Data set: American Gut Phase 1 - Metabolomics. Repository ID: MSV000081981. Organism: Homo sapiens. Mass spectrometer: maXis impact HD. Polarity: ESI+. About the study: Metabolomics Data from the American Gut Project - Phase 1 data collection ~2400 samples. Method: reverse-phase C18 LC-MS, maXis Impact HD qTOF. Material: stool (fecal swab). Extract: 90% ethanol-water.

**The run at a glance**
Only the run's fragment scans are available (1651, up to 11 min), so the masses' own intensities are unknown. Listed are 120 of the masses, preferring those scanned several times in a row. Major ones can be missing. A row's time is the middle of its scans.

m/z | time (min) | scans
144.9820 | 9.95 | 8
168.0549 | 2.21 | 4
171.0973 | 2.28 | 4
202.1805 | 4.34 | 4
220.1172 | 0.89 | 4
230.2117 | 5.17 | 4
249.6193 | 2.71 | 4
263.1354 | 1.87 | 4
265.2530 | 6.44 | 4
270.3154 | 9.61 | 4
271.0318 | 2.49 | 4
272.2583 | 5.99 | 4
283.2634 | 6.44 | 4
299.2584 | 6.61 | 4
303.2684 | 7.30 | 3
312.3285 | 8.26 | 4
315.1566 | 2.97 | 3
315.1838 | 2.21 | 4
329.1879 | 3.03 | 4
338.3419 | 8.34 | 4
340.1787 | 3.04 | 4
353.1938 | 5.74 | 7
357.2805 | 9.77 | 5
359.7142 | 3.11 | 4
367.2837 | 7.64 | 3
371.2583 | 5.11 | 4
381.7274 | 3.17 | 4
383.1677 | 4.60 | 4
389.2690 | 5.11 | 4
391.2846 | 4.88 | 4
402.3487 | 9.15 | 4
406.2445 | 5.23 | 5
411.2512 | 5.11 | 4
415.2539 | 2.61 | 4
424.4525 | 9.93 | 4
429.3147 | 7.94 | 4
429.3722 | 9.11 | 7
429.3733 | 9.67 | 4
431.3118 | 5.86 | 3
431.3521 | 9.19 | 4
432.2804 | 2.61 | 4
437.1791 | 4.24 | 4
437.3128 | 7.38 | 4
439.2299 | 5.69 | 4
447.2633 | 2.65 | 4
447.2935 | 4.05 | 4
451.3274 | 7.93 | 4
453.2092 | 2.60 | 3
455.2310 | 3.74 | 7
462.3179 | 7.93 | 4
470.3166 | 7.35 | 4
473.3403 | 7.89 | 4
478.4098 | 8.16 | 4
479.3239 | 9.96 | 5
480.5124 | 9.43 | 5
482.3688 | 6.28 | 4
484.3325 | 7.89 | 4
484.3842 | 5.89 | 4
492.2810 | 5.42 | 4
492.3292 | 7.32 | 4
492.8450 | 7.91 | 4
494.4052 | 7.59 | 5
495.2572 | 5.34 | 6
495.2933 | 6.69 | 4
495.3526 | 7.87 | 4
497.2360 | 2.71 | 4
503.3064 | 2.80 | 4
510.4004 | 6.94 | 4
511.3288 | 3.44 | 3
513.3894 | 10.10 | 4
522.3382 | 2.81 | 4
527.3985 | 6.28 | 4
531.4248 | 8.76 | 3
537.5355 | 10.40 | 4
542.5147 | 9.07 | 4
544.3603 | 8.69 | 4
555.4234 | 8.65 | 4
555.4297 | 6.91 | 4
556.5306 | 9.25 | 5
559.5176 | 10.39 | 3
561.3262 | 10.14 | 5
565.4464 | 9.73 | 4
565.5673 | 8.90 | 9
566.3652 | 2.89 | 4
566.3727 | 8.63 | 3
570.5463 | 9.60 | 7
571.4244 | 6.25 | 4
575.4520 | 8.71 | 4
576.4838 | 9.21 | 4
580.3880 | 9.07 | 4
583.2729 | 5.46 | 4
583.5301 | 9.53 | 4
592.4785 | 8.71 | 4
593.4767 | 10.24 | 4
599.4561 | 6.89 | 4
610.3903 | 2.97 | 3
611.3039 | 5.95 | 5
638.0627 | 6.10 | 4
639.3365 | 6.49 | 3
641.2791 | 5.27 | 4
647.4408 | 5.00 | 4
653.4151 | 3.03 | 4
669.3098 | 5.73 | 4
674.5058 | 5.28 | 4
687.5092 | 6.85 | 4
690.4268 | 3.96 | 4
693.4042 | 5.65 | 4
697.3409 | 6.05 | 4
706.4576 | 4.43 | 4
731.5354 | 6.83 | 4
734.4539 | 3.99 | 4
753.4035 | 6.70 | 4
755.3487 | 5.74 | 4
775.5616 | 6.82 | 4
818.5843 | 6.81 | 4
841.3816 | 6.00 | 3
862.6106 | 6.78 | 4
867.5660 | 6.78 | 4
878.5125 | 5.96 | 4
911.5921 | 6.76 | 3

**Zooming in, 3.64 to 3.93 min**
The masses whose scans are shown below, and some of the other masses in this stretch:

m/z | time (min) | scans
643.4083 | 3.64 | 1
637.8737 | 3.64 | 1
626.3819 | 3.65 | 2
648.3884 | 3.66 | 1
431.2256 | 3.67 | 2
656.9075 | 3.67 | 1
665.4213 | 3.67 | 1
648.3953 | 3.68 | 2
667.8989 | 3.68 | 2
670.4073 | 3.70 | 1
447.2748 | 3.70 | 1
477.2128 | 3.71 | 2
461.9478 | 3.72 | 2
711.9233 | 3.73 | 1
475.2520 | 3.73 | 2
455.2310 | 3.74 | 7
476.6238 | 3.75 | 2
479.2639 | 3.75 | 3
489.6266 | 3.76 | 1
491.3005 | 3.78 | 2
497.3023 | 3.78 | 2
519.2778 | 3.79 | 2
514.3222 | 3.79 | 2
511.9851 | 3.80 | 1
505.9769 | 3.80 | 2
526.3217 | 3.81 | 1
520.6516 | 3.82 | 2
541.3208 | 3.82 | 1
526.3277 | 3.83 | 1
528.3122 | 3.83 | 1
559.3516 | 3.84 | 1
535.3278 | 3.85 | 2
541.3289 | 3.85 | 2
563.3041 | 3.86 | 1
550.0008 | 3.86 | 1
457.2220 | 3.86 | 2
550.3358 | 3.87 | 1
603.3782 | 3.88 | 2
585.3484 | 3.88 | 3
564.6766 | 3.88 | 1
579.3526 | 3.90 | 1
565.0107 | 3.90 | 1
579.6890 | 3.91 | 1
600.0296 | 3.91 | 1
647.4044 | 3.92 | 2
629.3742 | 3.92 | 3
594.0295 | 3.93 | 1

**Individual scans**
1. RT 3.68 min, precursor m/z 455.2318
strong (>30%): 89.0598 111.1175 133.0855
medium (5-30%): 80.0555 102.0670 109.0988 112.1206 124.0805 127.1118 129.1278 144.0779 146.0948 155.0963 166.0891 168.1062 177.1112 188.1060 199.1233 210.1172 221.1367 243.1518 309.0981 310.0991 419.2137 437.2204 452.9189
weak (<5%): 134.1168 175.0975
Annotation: Low-mass fragments fit 129.1278 C8H17O+, 127.1118 C8H15O+, 111.1175 C8H15+, 89.0598 C4H9O2+. Possible markers: 89.0598 (polyethylene glycol unit).

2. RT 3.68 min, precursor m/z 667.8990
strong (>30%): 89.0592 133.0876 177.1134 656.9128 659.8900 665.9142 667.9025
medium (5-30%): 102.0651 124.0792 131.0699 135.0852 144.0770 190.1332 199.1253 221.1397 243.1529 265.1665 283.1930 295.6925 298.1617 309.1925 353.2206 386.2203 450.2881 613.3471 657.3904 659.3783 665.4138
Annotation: Low-mass fragments fit 102.0651 C3H8N3O+, 89.0592 C4H9O2+. Possible markers: 89.0592 (polyethylene glycol unit).

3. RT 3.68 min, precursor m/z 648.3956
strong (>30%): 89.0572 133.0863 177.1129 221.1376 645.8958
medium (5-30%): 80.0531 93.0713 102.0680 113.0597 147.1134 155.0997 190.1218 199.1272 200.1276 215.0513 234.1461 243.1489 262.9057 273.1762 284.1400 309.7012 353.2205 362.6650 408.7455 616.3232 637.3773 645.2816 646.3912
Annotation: Best ion formula, uncertain: C32H58NO12+.

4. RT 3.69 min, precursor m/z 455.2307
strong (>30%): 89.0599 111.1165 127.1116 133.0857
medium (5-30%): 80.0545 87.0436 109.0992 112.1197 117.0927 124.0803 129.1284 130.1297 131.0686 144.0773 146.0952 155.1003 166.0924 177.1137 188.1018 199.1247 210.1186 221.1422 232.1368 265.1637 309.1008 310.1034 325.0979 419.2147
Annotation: Low-mass fragments fit 111.1165 C8H15+, 89.0599 C4H9O2+, 87.0436 C4H7O2+. Possible markers: 89.0599 (polyethylene glycol unit).

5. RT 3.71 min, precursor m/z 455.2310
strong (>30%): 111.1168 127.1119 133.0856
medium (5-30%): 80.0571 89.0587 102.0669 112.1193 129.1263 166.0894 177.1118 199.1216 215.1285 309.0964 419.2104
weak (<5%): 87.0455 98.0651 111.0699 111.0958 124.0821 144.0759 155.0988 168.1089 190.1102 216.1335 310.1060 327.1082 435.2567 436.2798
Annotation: Low-mass fragments fit 127.1119 C8H15O+, 111.1168 C8H15+, 89.0587 C4H9O2+. Possible markers: 89.0587 (polyethylene glycol unit).

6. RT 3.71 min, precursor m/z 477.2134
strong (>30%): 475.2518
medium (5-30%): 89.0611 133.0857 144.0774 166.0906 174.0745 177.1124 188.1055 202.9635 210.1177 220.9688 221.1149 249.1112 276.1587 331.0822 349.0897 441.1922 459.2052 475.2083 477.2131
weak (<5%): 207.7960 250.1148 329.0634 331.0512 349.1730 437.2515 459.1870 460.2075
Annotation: Best ion formula, uncertain: C26H29N4O5+. This scan alone may not settle the call. Some main peaks are unassigned, so the spectrum may be mixed.

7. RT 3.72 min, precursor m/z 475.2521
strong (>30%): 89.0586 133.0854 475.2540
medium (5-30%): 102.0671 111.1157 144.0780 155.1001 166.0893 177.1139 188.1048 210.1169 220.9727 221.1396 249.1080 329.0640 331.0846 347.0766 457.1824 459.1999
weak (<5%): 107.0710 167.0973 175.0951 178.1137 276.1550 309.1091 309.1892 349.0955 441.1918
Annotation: Low-mass fragments fit 111.1157 C8H15+, 107.0710 C4H11O3+, 89.0586 C4H9O2+. Possible markers: 89.0586 (polyethylene glycol unit).

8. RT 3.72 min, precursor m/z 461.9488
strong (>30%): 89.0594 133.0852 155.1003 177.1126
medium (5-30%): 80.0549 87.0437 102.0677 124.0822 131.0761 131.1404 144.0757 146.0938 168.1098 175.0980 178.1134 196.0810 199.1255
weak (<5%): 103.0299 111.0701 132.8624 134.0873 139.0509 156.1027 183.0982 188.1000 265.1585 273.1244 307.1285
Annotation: Low-mass fragments fit 144.0757 C5H10N3O2+, 89.0594 C4H9O2+, 87.0437 C4H7O2+. Possible markers: 89.0594 (polyethylene glycol unit).

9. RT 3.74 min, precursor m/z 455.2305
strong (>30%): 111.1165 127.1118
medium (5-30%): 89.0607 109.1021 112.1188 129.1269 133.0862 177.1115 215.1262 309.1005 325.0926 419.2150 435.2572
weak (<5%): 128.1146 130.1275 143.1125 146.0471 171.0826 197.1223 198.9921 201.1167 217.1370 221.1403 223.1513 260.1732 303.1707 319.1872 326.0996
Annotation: Low-mass fragments fit 127.1118 C8H15O+, 111.1165 C8H15+.

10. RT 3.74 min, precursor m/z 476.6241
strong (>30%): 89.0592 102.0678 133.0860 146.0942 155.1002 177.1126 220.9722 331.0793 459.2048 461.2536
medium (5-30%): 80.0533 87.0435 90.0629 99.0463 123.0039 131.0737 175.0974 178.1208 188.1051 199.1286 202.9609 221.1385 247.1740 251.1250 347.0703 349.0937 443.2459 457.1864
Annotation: Low-mass fragments fit 89.0592 C4H9O2+, 87.0435 C4H7O2+. Possible markers: 89.0592 (polyethylene glycol unit).

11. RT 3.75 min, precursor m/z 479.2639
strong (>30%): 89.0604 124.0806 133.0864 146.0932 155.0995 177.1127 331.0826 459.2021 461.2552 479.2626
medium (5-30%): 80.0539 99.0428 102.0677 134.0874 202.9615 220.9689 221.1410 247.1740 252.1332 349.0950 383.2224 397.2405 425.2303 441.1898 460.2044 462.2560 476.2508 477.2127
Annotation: Ion formula C26H39O8+; adduct and structure open. This scan alone may not settle the call.

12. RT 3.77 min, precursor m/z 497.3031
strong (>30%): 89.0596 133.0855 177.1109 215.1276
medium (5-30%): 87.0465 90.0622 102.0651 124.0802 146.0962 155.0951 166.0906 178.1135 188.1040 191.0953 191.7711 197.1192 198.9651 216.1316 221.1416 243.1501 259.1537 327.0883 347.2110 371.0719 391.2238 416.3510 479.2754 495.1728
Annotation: Low-mass fragments fit 146.0962 C10H12N+, 102.0651 C3H8N3O+, 89.0596 C4H9O2+. Possible markers: 89.0596 (polyethylene glycol unit).

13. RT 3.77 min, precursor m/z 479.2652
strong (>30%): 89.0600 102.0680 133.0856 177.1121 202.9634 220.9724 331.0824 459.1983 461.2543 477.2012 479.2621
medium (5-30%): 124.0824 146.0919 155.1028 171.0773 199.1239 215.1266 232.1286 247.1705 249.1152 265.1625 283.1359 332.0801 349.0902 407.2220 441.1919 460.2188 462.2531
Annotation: Best ion formula, uncertain: C26H39O8+. This scan alone may not settle the call.

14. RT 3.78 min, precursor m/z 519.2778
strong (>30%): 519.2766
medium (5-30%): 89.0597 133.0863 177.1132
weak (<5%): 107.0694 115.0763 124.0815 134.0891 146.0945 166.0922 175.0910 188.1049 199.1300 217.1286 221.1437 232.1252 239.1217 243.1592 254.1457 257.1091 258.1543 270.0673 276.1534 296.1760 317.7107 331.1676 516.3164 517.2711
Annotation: Best ion formula, uncertain: C25H43O11+. This scan alone may not settle the call.

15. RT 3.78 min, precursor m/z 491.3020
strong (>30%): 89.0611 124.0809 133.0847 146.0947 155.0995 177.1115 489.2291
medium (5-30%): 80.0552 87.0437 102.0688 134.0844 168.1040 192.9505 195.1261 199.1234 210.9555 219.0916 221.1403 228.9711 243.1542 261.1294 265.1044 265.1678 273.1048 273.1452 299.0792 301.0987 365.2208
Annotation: Best ion formula, uncertain: C28H43O7+. This ion alone may not settle the call.

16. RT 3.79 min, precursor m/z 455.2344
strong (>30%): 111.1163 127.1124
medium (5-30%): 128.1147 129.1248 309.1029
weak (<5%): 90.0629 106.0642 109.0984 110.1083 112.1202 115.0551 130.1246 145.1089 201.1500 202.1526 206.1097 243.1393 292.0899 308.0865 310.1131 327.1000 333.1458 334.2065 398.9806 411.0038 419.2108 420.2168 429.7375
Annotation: Low-mass fragments fit 127.1124 C8H15O+, 111.1163 C8H15+.

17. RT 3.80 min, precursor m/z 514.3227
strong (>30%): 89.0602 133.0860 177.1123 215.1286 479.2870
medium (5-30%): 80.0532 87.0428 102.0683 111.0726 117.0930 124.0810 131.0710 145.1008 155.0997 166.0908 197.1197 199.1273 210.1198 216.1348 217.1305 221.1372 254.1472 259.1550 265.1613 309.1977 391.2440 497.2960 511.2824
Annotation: C23H48NO11+; most likely C23H44O11 as [M+NH4]+. No structure assigned. Estimated probability 0.88.
Peak assignments:
- 89.0602 C4H9O2+
- 131.0710 C6H11O3+
- 145.1008 C11H13+
- 197.1197 C14H15N+•
- 215.1286 C11H19O4+
- 221.1372 C10H21O5+
- 259.1550 C13H23O5+
- 479.2870 C23H43O10+
- 497.2960 C23H45O11+
Chance of each structure for C23H44O11 [M+NH4]+:
- O=C(O)CCCCCCCC(=O)OCCOCCOCCOCCOCCOCCOCCO (in silico) 0.18
- something else 0.82

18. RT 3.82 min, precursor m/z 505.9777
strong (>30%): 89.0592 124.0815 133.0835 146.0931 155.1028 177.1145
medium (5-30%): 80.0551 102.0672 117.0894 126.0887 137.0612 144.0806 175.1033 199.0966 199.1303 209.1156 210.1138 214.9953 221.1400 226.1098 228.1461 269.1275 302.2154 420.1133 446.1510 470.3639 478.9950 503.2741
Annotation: Low-mass fragments fit 144.0806 C10H10N+, 89.0592 C4H9O2+. Possible markers: 89.0592 (polyethylene glycol unit).

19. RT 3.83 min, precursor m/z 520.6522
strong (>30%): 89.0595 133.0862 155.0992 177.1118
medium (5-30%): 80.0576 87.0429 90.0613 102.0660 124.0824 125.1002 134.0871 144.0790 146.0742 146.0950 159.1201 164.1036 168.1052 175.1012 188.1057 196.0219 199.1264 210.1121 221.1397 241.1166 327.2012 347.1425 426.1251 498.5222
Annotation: Low-mass fragments fit 89.0595 C4H9O2+. Possible markers: 89.0595 (polyethylene glycol unit).

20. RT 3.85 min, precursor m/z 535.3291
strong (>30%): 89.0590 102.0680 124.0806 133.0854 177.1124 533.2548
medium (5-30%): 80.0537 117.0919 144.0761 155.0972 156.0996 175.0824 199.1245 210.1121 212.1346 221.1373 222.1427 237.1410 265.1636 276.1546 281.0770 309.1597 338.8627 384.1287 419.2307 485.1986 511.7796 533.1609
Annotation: Best ion formula, uncertain: C30H47O8+. This scan alone may not settle the call. Estimated probability 0.71.
Peak assignments:
- 265.1636 C12H25O6+

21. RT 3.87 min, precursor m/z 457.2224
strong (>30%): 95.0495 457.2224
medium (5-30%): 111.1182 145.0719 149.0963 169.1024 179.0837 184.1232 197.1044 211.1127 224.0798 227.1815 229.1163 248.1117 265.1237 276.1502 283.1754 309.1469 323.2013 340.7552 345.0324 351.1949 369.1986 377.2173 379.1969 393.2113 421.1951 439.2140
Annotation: Best ion formula, uncertain: C26H33O7+. This scan alone may not settle the call.

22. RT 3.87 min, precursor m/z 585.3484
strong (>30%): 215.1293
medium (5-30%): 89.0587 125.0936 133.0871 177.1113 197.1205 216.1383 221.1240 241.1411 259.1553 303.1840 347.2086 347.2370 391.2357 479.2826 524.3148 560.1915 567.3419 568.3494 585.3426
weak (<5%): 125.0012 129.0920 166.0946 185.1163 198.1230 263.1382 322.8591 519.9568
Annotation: Best ion formula, uncertain: C27H53O13+. This scan alone may not settle the call.

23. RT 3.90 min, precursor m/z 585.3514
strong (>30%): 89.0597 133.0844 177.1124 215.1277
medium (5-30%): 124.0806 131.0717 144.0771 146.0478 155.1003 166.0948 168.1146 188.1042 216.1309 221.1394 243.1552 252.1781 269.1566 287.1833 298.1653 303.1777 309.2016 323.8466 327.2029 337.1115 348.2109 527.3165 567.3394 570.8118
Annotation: Best ion formula, uncertain: C27H53O13+. This scan alone may not settle the call. Estimated probability 0.72.
Peak assignments:
- 89.0597 C4H9O2+
- 215.1277 C11H19O4+
- 287.1833 C15H27O5+
- 303.1777 C15H27O6+
- 567.3394 C27H51O12+
Chance of each structure for C27H52O13 [M+H]+:
- C#CCOCCOCCOCCOCCOCCOCCOCCOCCOCCOCCOCCOCCO 0.24
- something else 0.76

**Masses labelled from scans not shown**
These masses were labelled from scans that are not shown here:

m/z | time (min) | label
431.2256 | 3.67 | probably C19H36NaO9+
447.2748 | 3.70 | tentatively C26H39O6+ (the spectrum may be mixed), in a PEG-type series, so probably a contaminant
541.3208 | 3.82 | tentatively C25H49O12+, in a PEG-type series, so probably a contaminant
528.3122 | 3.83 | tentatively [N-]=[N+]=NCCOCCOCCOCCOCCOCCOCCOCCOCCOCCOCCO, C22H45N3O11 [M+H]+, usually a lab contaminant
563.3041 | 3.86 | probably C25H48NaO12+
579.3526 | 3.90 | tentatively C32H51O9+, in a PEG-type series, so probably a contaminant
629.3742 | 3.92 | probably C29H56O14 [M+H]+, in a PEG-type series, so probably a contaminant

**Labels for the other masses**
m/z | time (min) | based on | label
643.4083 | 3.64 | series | likely an ethoxylated polymer, in a series with steps of C2H4O
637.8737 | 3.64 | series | likely an ethoxylated polymer, in a series with steps of C2H4O
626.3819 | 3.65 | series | likely an ethoxylated polymer, in a series with steps of C2H4O
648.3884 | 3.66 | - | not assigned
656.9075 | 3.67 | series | likely an ethoxylated polymer, in a series with steps of C2H4O
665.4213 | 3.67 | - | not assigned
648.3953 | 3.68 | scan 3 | tentatively C32H58NO12+, in a PEG-type series, so probably a contaminant
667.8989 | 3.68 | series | likely an ethoxylated polymer, in a series with steps of C2H4O
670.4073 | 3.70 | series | likely an ethoxylated polymer, in a series with steps of C2H4O
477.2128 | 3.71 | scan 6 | tentatively C26H29N4O5+ (the spectrum may be mixed)
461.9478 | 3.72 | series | likely an ethoxylated polymer, in a series with steps of C2H4O
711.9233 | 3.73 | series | likely an ethoxylated polymer, in a series with steps of C2H4O
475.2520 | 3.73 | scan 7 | not assigned
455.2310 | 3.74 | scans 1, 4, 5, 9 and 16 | not assigned
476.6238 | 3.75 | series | likely an ethoxylated polymer, in a series with steps of C2H4O
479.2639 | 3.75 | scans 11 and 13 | probably C26H39O8+
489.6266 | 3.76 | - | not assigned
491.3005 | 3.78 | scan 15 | tentatively C28H43O7+, in a PEG-type series, so probably a contaminant
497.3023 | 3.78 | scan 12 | not assigned
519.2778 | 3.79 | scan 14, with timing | tentatively C25H43O11+, though it may just be [M+Na]+ of the molecule that gives 514.3222 (C23H44O11)
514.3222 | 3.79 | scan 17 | probably C23H44O11 [M+NH4]+
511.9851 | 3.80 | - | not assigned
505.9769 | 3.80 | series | likely an ethoxylated polymer, in a series with steps of C2H4O
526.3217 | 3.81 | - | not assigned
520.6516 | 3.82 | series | likely an ethoxylated polymer, in a series with steps of C2H4O
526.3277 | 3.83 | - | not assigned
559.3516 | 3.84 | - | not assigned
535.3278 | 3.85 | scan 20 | tentatively C30H47O8+, in a PEG-type series, so probably a contaminant
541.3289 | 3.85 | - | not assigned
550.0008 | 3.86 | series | likely an ethoxylated polymer, in a series with steps of C2H4O
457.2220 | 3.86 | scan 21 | tentatively C26H33O7+
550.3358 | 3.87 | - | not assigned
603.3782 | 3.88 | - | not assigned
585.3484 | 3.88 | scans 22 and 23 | tentatively C27H53O13+, in a PEG-type series, so probably a contaminant
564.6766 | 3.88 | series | likely an ethoxylated polymer, in a series with steps of C2H4O
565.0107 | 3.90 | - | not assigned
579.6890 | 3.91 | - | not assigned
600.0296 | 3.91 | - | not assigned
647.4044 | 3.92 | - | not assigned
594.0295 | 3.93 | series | likely an ethoxylated polymer, in a series with steps of C2H4O